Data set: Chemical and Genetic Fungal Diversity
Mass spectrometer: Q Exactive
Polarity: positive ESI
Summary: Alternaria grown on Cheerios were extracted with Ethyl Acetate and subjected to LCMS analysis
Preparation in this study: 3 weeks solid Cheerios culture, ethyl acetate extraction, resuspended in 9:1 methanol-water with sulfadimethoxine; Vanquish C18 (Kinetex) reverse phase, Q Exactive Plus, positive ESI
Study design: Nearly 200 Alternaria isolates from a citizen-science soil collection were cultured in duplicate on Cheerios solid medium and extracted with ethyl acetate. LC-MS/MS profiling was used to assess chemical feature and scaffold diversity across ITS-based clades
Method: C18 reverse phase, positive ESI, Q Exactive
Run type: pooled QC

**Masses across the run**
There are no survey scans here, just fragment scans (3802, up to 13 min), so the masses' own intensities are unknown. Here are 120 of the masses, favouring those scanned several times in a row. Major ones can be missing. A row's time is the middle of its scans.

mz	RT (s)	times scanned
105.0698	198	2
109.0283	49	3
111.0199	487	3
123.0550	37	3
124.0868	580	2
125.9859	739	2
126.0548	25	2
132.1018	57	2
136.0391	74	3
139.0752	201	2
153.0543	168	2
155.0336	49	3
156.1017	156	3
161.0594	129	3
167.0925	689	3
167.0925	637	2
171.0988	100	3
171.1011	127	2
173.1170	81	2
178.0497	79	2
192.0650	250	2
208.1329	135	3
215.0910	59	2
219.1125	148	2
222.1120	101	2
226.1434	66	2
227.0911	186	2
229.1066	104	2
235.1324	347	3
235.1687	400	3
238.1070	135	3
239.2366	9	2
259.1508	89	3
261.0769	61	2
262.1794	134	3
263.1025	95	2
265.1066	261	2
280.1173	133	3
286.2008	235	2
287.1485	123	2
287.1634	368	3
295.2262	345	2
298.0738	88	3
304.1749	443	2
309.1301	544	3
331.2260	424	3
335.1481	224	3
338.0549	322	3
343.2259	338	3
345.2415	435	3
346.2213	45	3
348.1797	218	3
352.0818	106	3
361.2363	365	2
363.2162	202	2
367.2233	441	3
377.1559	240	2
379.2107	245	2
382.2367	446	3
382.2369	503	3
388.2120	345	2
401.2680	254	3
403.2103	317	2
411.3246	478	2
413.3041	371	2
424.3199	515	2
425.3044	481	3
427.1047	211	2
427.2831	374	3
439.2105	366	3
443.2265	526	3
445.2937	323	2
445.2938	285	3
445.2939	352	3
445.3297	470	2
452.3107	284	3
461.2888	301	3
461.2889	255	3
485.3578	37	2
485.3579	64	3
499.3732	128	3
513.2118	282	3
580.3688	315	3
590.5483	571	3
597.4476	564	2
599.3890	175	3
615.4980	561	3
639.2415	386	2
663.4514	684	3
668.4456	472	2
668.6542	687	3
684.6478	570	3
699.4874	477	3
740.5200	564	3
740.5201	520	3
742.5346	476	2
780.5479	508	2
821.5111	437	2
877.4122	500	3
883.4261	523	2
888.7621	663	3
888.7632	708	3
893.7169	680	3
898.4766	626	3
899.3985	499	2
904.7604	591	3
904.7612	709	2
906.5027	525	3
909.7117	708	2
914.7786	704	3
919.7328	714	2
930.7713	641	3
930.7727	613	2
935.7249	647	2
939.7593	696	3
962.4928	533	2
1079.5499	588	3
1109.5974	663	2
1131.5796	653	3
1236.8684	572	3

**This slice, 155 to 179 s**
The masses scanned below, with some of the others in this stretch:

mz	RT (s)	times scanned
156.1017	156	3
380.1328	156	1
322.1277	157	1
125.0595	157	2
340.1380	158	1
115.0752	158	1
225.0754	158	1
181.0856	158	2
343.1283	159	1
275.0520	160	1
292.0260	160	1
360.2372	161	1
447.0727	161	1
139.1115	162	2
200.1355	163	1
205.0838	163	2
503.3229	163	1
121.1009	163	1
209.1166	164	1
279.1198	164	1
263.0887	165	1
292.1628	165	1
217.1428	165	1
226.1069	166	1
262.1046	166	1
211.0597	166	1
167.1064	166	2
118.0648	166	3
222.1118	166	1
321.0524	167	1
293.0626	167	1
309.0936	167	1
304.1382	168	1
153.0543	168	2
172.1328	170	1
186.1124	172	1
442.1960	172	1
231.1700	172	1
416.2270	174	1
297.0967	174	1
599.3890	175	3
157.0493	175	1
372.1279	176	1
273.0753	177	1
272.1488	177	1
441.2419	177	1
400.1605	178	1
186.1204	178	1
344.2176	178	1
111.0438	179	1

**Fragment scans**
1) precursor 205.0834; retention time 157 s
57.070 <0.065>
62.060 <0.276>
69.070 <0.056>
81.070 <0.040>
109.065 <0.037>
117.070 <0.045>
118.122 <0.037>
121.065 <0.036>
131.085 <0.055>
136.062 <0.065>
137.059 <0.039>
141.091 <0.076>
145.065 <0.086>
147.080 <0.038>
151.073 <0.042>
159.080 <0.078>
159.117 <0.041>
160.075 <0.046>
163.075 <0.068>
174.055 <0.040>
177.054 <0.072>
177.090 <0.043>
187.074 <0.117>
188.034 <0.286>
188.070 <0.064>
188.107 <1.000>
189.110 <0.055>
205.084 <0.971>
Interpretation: Best ion formula, uncertain: C10H14NaO3+. This scan alone may not settle the call.

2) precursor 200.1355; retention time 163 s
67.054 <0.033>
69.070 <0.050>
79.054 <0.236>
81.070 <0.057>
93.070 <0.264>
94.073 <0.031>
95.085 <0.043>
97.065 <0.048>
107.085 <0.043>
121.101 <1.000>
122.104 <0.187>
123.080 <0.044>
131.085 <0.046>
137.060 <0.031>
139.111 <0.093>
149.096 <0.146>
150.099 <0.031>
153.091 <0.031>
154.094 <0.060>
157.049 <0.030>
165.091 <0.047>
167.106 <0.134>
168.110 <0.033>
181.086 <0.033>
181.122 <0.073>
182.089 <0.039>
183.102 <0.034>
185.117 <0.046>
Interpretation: Ion C11H19O3+, likely [M+H]+ of C11H18O3; structure open. The selected precursor is its M+1 isotope peak.

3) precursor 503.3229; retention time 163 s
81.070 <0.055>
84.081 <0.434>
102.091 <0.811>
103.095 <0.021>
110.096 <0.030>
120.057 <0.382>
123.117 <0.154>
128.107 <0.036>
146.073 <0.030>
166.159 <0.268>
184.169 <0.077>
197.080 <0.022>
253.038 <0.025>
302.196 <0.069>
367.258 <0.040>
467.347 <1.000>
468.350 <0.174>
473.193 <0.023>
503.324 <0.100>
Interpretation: Neutral losses: HCl to 467.347. By mass alone: 166.159 C11H20N+, 123.117 C9H15+, 102.091 C5H12NO+, 84.081 C5H10N+, 81.070 C6H9+. No confident formula. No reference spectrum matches.

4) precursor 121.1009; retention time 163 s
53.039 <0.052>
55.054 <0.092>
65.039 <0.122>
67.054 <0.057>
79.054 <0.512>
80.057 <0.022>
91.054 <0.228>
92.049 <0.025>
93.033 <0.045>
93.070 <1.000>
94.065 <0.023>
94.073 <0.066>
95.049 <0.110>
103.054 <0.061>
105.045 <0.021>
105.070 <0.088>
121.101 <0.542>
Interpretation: Composition C9H13+; not identified further.
Assigned peaks: m/z 53.039 C4H5+ (C5H8 lost) | m/z 55.054 C4H7+ (C5H6 lost) | m/z 65.039 C5H5+ (C4H8 lost) | m/z 67.054 C5H7+ (C4H6 lost) | m/z 79.054 C6H7+ (C3H6 lost) | m/z 91.054 C7H7+ (C2H6 lost) | m/z 93.070 C7H9+ (C2H4 lost) | m/z 105.070 C8H9+ (CH4 lost) | m/z 121.101 C9H13+ (precursor)

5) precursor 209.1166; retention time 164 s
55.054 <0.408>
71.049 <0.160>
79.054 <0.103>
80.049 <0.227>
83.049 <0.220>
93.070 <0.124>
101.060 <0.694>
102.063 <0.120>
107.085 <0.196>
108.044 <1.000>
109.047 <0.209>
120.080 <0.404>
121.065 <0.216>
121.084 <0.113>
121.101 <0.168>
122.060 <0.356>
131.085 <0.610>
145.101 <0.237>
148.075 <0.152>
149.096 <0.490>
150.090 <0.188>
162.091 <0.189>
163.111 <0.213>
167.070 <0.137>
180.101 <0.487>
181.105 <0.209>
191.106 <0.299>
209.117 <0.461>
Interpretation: Neutral losses: H2O to 191.106, CH2O2 to 163.111, C2H4O2 to 149.096, CH2O2 + H2O to 145.101. By mass alone: 163.111 C11H15O+, 149.096 C10H13O+, 145.101 C11H13+, 131.085 C10H11+, 121.101 C9H13+, 121.065 C8H9O+, 107.085 C8H11+, 101.060 C5H9O2+, 93.070 C7H9+, 83.049 C5H7O+, 79.054 C6H7+, 71.049 C4H7O+, 55.054 C4H7+. No confident formula. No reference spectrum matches.

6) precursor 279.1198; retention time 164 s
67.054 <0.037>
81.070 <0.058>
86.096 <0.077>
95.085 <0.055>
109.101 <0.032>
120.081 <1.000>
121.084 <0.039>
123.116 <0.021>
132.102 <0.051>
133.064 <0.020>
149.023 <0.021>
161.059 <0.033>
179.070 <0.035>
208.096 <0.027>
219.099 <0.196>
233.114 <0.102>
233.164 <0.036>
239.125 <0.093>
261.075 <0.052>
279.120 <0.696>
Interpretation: Neutral losses: CH2O2 to 233.114, C2H4O2 to 219.099. By mass alone: 132.102 C6H14NO2+, 120.081 C8H10N+, 95.085 C7H11+, 86.096 C5H12N+, 81.070 C6H9+. No confident formula. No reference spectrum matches.

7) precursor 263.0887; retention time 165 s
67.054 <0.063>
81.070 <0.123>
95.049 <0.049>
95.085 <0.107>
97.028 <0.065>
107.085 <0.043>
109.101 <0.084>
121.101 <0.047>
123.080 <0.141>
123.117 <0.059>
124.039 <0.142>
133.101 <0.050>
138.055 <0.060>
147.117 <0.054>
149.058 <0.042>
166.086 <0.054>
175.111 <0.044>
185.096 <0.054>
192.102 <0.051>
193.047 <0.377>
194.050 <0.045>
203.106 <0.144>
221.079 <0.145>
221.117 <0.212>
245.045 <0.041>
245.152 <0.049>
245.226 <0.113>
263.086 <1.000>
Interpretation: Ion C12H16NaO5+, likely [M+Na]+ of C12H16O5; structure open. This scan alone may not settle the call.
Assigned peaks: m/z 67.054 C5H7+ | m/z 81.070 C6H9+ | m/z 95.049 C6H7O+ | m/z 95.085 C7H11+ | m/z 97.028 C5H5O2+ | m/z 107.085 C8H11+ | m/z 109.101 C8H13+ | m/z 121.101 C9H13+ | m/z 123.080 C8H11O+ | m/z 123.117 C9H15+ | m/z 133.101 C10H13+ | m/z 149.058 C7H10NaO2+ | m/z 193.047 C8H10NaO4+ (C4H6O lost) | m/z 221.079 C10H14NaO4+ (C2H2O lost) | m/z 263.086 C12H16NaO5+ (precursor)

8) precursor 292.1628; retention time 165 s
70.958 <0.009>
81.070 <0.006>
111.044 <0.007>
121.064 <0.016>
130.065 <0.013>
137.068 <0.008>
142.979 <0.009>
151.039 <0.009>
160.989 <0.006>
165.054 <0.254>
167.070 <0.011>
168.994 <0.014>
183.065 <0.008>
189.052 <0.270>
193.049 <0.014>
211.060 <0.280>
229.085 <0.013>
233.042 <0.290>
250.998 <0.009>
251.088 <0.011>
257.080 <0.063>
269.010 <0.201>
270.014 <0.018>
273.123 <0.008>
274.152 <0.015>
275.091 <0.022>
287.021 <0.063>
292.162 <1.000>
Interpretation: Best ion formula, uncertain: C13H23N3NaO3+. This ion alone may not settle the call.

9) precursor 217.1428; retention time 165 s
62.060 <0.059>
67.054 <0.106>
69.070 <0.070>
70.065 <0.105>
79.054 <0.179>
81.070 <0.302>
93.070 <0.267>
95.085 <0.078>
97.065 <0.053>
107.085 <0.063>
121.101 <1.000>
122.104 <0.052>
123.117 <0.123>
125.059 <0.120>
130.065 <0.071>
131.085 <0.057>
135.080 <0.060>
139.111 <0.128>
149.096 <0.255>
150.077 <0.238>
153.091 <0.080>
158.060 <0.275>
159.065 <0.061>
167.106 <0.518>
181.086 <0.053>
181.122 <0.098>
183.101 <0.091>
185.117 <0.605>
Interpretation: Neutral losses: CH4O to 185.117. By mass alone: 139.111 C9H15O+, 130.065 C9H8N+, 123.117 C9H15+, 97.065 C6H9O+, 95.085 C7H11+, 81.070 C6H9+, 70.065 C4H8N+, 69.070 C5H9+, 67.054 C5H7+. No confident formula. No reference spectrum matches.

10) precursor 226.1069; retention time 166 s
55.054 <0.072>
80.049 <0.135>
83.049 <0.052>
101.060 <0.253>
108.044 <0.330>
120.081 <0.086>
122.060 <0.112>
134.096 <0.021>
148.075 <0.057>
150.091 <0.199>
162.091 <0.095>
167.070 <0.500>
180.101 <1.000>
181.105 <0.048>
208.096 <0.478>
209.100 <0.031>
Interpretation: Ion C11H16NO4+, likely [M+H]+ of C11H15NO4; structure open.
Structure candidates for C11H15NO4 [M+H]+, most likely first: 11% 5-[2-formyl-5-(hydroxymethyl)pyrrol-1-yl]pentanoic acid, O=Cc1ccc(CO)n1CCCCC(=O)O (in silico) | 89% other
Assigned peaks: m/z 55.054 C4H7+ | m/z 80.049 C5H6N+ | m/z 83.049 C5H7O+ | m/z 101.060 C5H9O2+ | m/z 108.044 C6H6NO+ | m/z 120.081 C8H10N+ | m/z 122.060 C7H8NO+ | m/z 148.075 C9H10NO+ (C2H6O3 lost) | m/z 150.091 C9H12NO+ (C2H4O3 lost) | m/z 162.091 C10H12NO+ (CH2O2 + H2O lost) | m/z 167.070 C9H11O3+ (C2H5NO lost) | m/z 180.101 C10H14NO2+ (CH2O2 lost) | m/z 208.096 C11H14NO3+ (H2O lost)

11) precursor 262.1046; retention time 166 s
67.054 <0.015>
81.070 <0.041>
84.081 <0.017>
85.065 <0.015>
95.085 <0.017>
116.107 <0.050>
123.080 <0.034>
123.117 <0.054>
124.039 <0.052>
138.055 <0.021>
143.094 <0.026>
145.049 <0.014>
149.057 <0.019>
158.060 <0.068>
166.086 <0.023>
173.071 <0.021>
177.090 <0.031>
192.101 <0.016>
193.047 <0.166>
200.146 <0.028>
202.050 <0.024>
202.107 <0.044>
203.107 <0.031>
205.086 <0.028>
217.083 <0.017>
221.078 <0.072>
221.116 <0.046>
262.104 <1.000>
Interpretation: Neutral losses: CH3NO to 217.083. By mass alone: 138.055 C7H8NO2+, 124.039 C6H6NO2+, 123.117 C9H15+, 123.080 C8H11O+, 116.107 C6H14NO+, 95.085 C7H11+, 85.065 C5H9O+, 84.081 C5H10N+, 81.070 C6H9+, 67.054 C5H7+. Candidate ion formulas, none certain: C12H17NNaO4+ 0.18. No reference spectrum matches.

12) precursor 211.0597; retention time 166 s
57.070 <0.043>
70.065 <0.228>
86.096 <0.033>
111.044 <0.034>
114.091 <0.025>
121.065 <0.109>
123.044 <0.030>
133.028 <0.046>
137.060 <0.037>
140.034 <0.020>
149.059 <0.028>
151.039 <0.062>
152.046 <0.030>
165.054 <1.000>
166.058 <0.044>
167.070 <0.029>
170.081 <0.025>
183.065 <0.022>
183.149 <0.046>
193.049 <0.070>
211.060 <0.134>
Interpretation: Formula only (level 4): ion C10H11O5+; adduct uncertain.
Assigned peaks: m/z 121.065 C8H9O+ (C2H2O4 lost) | m/z 133.028 C8H5O2+ (C2H6O3 lost) | m/z 151.039 C8H7O3+ (C2H4O2 lost) | m/z 165.054 C9H9O3+ (CH2O2 lost) | m/z 193.049 C10H9O4+ (H2O lost) | m/z 211.060 C10H11O5+ (precursor)

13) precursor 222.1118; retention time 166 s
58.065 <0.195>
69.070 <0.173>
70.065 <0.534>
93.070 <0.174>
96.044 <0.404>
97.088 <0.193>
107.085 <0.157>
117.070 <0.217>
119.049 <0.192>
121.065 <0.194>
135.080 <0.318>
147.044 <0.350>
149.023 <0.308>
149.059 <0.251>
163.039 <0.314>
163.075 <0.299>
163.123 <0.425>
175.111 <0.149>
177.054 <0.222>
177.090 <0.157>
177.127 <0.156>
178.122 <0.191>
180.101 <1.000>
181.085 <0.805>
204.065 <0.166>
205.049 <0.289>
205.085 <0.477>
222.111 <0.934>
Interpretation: Composition C12H16NO3+; not identified further.
Assigned peaks: m/z 58.065 C3H8N+ | m/z 69.070 C5H9+ | m/z 70.065 C4H8N+ | m/z 93.070 C7H9+ | m/z 96.044 C5H6NO+ | m/z 107.085 C8H11+ | m/z 117.070 C9H9+ | m/z 119.049 C8H7O+ | m/z 121.065 C8H9O+ | m/z 135.080 C9H11O+ (C3H5NO2 lost) | m/z 147.044 C9H7O2+ (C3H9NO lost) | m/z 149.023 C8H5O3+ (C4H11N lost) | m/z 149.059 C9H9O2+ (C3H7NO lost) | m/z 163.039 C9H7O3+ (C3H9N lost) | m/z 163.075 C10H11O2+ (C2H5NO lost) | m/z 177.054 C10H9O3+ (C2H7N lost) | m/z 177.090 C11H13O2+ (CH3NO lost) | m/z 178.122 C11H16NO+ (CO2 lost) | m/z 180.101 C10H14NO2+ (C2H2O lost) | m/z 181.085 C10H13O3+ (C2H3N lost) | m/z 205.085 C12H13O3+ (NH3 lost) | m/z 222.111 C12H16NO3+ (precursor)

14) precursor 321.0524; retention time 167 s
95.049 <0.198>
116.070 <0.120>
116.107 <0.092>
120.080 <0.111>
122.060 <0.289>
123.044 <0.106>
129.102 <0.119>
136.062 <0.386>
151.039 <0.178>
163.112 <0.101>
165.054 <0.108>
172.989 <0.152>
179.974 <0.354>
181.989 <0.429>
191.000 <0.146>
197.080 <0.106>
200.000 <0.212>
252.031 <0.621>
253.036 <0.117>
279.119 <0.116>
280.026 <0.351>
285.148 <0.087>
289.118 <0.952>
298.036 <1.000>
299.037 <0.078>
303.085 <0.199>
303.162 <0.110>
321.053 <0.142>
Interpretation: Likely iron adduct ion: FeC13H17N2O4+.

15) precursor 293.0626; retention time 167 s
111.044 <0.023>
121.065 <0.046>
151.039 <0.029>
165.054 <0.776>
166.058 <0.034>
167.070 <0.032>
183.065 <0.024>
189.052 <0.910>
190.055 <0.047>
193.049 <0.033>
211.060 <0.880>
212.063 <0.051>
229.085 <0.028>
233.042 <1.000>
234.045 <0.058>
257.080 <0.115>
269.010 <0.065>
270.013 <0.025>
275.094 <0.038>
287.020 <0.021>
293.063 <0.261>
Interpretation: Ion C12H14NaO7+, likely [M+Na]+ of C12H14O7; structure open.
Assigned peaks: m/z 121.065 C8H9O+ | m/z 165.054 C9H9O3+ | m/z 189.052 C9H10NaO3+ | m/z 211.060 C10H11O5+ (C2H3NaO2 lost) | m/z 233.042 C10H10NaO5+ (C2H4O2 lost) | m/z 293.063 C12H14NaO7+ (precursor)

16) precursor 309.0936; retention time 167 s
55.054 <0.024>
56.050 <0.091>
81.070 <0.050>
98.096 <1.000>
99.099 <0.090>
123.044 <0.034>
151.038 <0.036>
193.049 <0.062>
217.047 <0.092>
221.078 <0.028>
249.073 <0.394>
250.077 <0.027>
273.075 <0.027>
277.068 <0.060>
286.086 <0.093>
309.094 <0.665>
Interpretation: Ion C13H18NaO7+, likely [M+Na]+ of C13H18O7; structure open.

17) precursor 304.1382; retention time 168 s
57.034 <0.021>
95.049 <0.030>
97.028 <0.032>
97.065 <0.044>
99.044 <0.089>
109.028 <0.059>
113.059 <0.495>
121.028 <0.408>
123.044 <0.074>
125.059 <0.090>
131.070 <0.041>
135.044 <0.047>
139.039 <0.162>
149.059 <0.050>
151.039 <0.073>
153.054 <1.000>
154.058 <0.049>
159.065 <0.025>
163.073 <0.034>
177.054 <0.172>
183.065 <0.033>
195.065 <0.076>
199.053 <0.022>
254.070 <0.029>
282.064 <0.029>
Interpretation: Appears at about the same time as scan 16, and together they fit one molecule, C13H18O7, as [M+Na]+ there and [M+NH4]+ here. The ion is then C13H22NO7+.
Assigned peaks: m/z 97.065 C6H9O+ | m/z 99.044 C5H7O2+ | m/z 109.028 C6H5O2+ | m/z 113.059 C6H9O2+ | m/z 121.028 C7H5O2+ | m/z 123.044 C7H7O2+ | m/z 125.059 C7H9O2+ | m/z 131.070 C6H11O3+ | m/z 135.044 C8H7O2+ | m/z 139.039 C7H7O3+ | m/z 149.059 C9H9O2+ | m/z 151.039 C8H7O3+ | m/z 153.054 C8H9O3+ | m/z 177.054 C10H9O3+ | m/z 195.065 C10H11O4+

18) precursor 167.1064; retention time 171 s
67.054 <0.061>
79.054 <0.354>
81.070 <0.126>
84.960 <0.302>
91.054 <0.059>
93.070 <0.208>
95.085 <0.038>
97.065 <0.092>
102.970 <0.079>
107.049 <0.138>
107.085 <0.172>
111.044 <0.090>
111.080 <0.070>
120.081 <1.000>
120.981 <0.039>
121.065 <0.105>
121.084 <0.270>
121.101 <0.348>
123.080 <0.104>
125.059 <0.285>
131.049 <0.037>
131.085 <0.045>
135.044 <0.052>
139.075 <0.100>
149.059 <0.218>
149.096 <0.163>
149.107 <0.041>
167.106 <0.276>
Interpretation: Neutral losses: H2O to 149.096, C3H6 to 125.059, CH2O2 to 121.101, C2H4O2 to 107.085. By mass alone: 149.096 C10H13O+, 125.059 C7H9O2+, 123.080 C8H11O+, 121.101 C9H13+, 121.065 C8H9O+, 120.081 C8H10N+, 111.080 C7H11O+, 111.044 C6H7O2+, 107.085 C8H11+, 107.049 C7H7O+, 97.065 C6H9O+, 93.070 C7H9+, 91.054 C7H7+, 81.070 C6H9+, 79.054 C6H7+, 67.054 C5H7+. No confident formula. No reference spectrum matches.

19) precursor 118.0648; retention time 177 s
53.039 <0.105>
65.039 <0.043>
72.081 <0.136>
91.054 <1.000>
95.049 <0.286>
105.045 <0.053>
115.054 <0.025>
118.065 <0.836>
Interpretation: Composition C8H8N+; not identified further.
Assigned peaks: m/z 53.039 C4H5+ (C4H3N lost) | m/z 65.039 C5H5+ (C3H3N lost) | m/z 91.054 C7H7+ (HCN lost) | m/z 118.065 C8H8N+ (precursor)

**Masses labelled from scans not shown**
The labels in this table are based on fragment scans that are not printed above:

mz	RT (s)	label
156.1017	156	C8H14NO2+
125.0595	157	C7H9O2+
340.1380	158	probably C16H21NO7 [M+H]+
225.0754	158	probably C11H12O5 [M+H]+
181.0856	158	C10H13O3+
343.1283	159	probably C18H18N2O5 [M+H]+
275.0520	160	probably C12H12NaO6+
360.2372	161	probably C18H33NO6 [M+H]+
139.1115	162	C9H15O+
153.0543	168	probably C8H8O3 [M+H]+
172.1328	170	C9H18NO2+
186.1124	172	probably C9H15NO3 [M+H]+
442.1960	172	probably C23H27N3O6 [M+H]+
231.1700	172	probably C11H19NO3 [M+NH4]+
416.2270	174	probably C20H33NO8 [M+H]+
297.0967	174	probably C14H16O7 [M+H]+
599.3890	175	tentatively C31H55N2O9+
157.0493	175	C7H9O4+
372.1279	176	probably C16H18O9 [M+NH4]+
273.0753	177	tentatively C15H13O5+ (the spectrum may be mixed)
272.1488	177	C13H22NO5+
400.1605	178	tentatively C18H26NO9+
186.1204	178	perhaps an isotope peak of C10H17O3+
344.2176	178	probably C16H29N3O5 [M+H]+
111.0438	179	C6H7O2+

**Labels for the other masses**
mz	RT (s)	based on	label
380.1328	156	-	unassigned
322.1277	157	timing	probably [M+H-H2O]+ of the molecule that gives 340.1380 (C16H21NO7)
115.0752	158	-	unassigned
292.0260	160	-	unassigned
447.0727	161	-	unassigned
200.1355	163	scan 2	perhaps an isotope peak of C11H19O3+
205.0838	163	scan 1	tentatively C10H14NaO3+
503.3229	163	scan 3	unassigned
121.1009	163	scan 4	C9H13+
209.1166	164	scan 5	unassigned
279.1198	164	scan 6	unassigned
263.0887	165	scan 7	probably C12H16O5 [M+Na]+
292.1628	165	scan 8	tentatively C13H23N3NaO3+
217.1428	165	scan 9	unassigned
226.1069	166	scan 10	probably C11H15NO4 [M+H]+
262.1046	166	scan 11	unassigned
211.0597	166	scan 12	C10H11O5+
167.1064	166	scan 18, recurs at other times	unassigned (perhaps background, or a peak's tail)
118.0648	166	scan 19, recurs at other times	C8H8N+ (perhaps background, or a peak's tail)
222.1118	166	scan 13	C12H16NO3+
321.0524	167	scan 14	probably an iron adduct ion
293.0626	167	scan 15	probably C12H14O7 [M+Na]+
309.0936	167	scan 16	probably C13H18O7 [M+Na]+
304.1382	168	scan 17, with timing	probably [M+NH4]+ of the molecule that gives 309.0936 (C13H18O7)
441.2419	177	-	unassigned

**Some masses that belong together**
- At 158 s, 2 masses probably come from one molecule, C16H21NO7: 340.1380 [M+H]+ and 322.1277 [M+H-H2O]+.
- At 167 s, 2 masses probably come from one molecule, C13H18O7: 309.0936 [M+Na]+ and 304.1382 [M+NH4]+.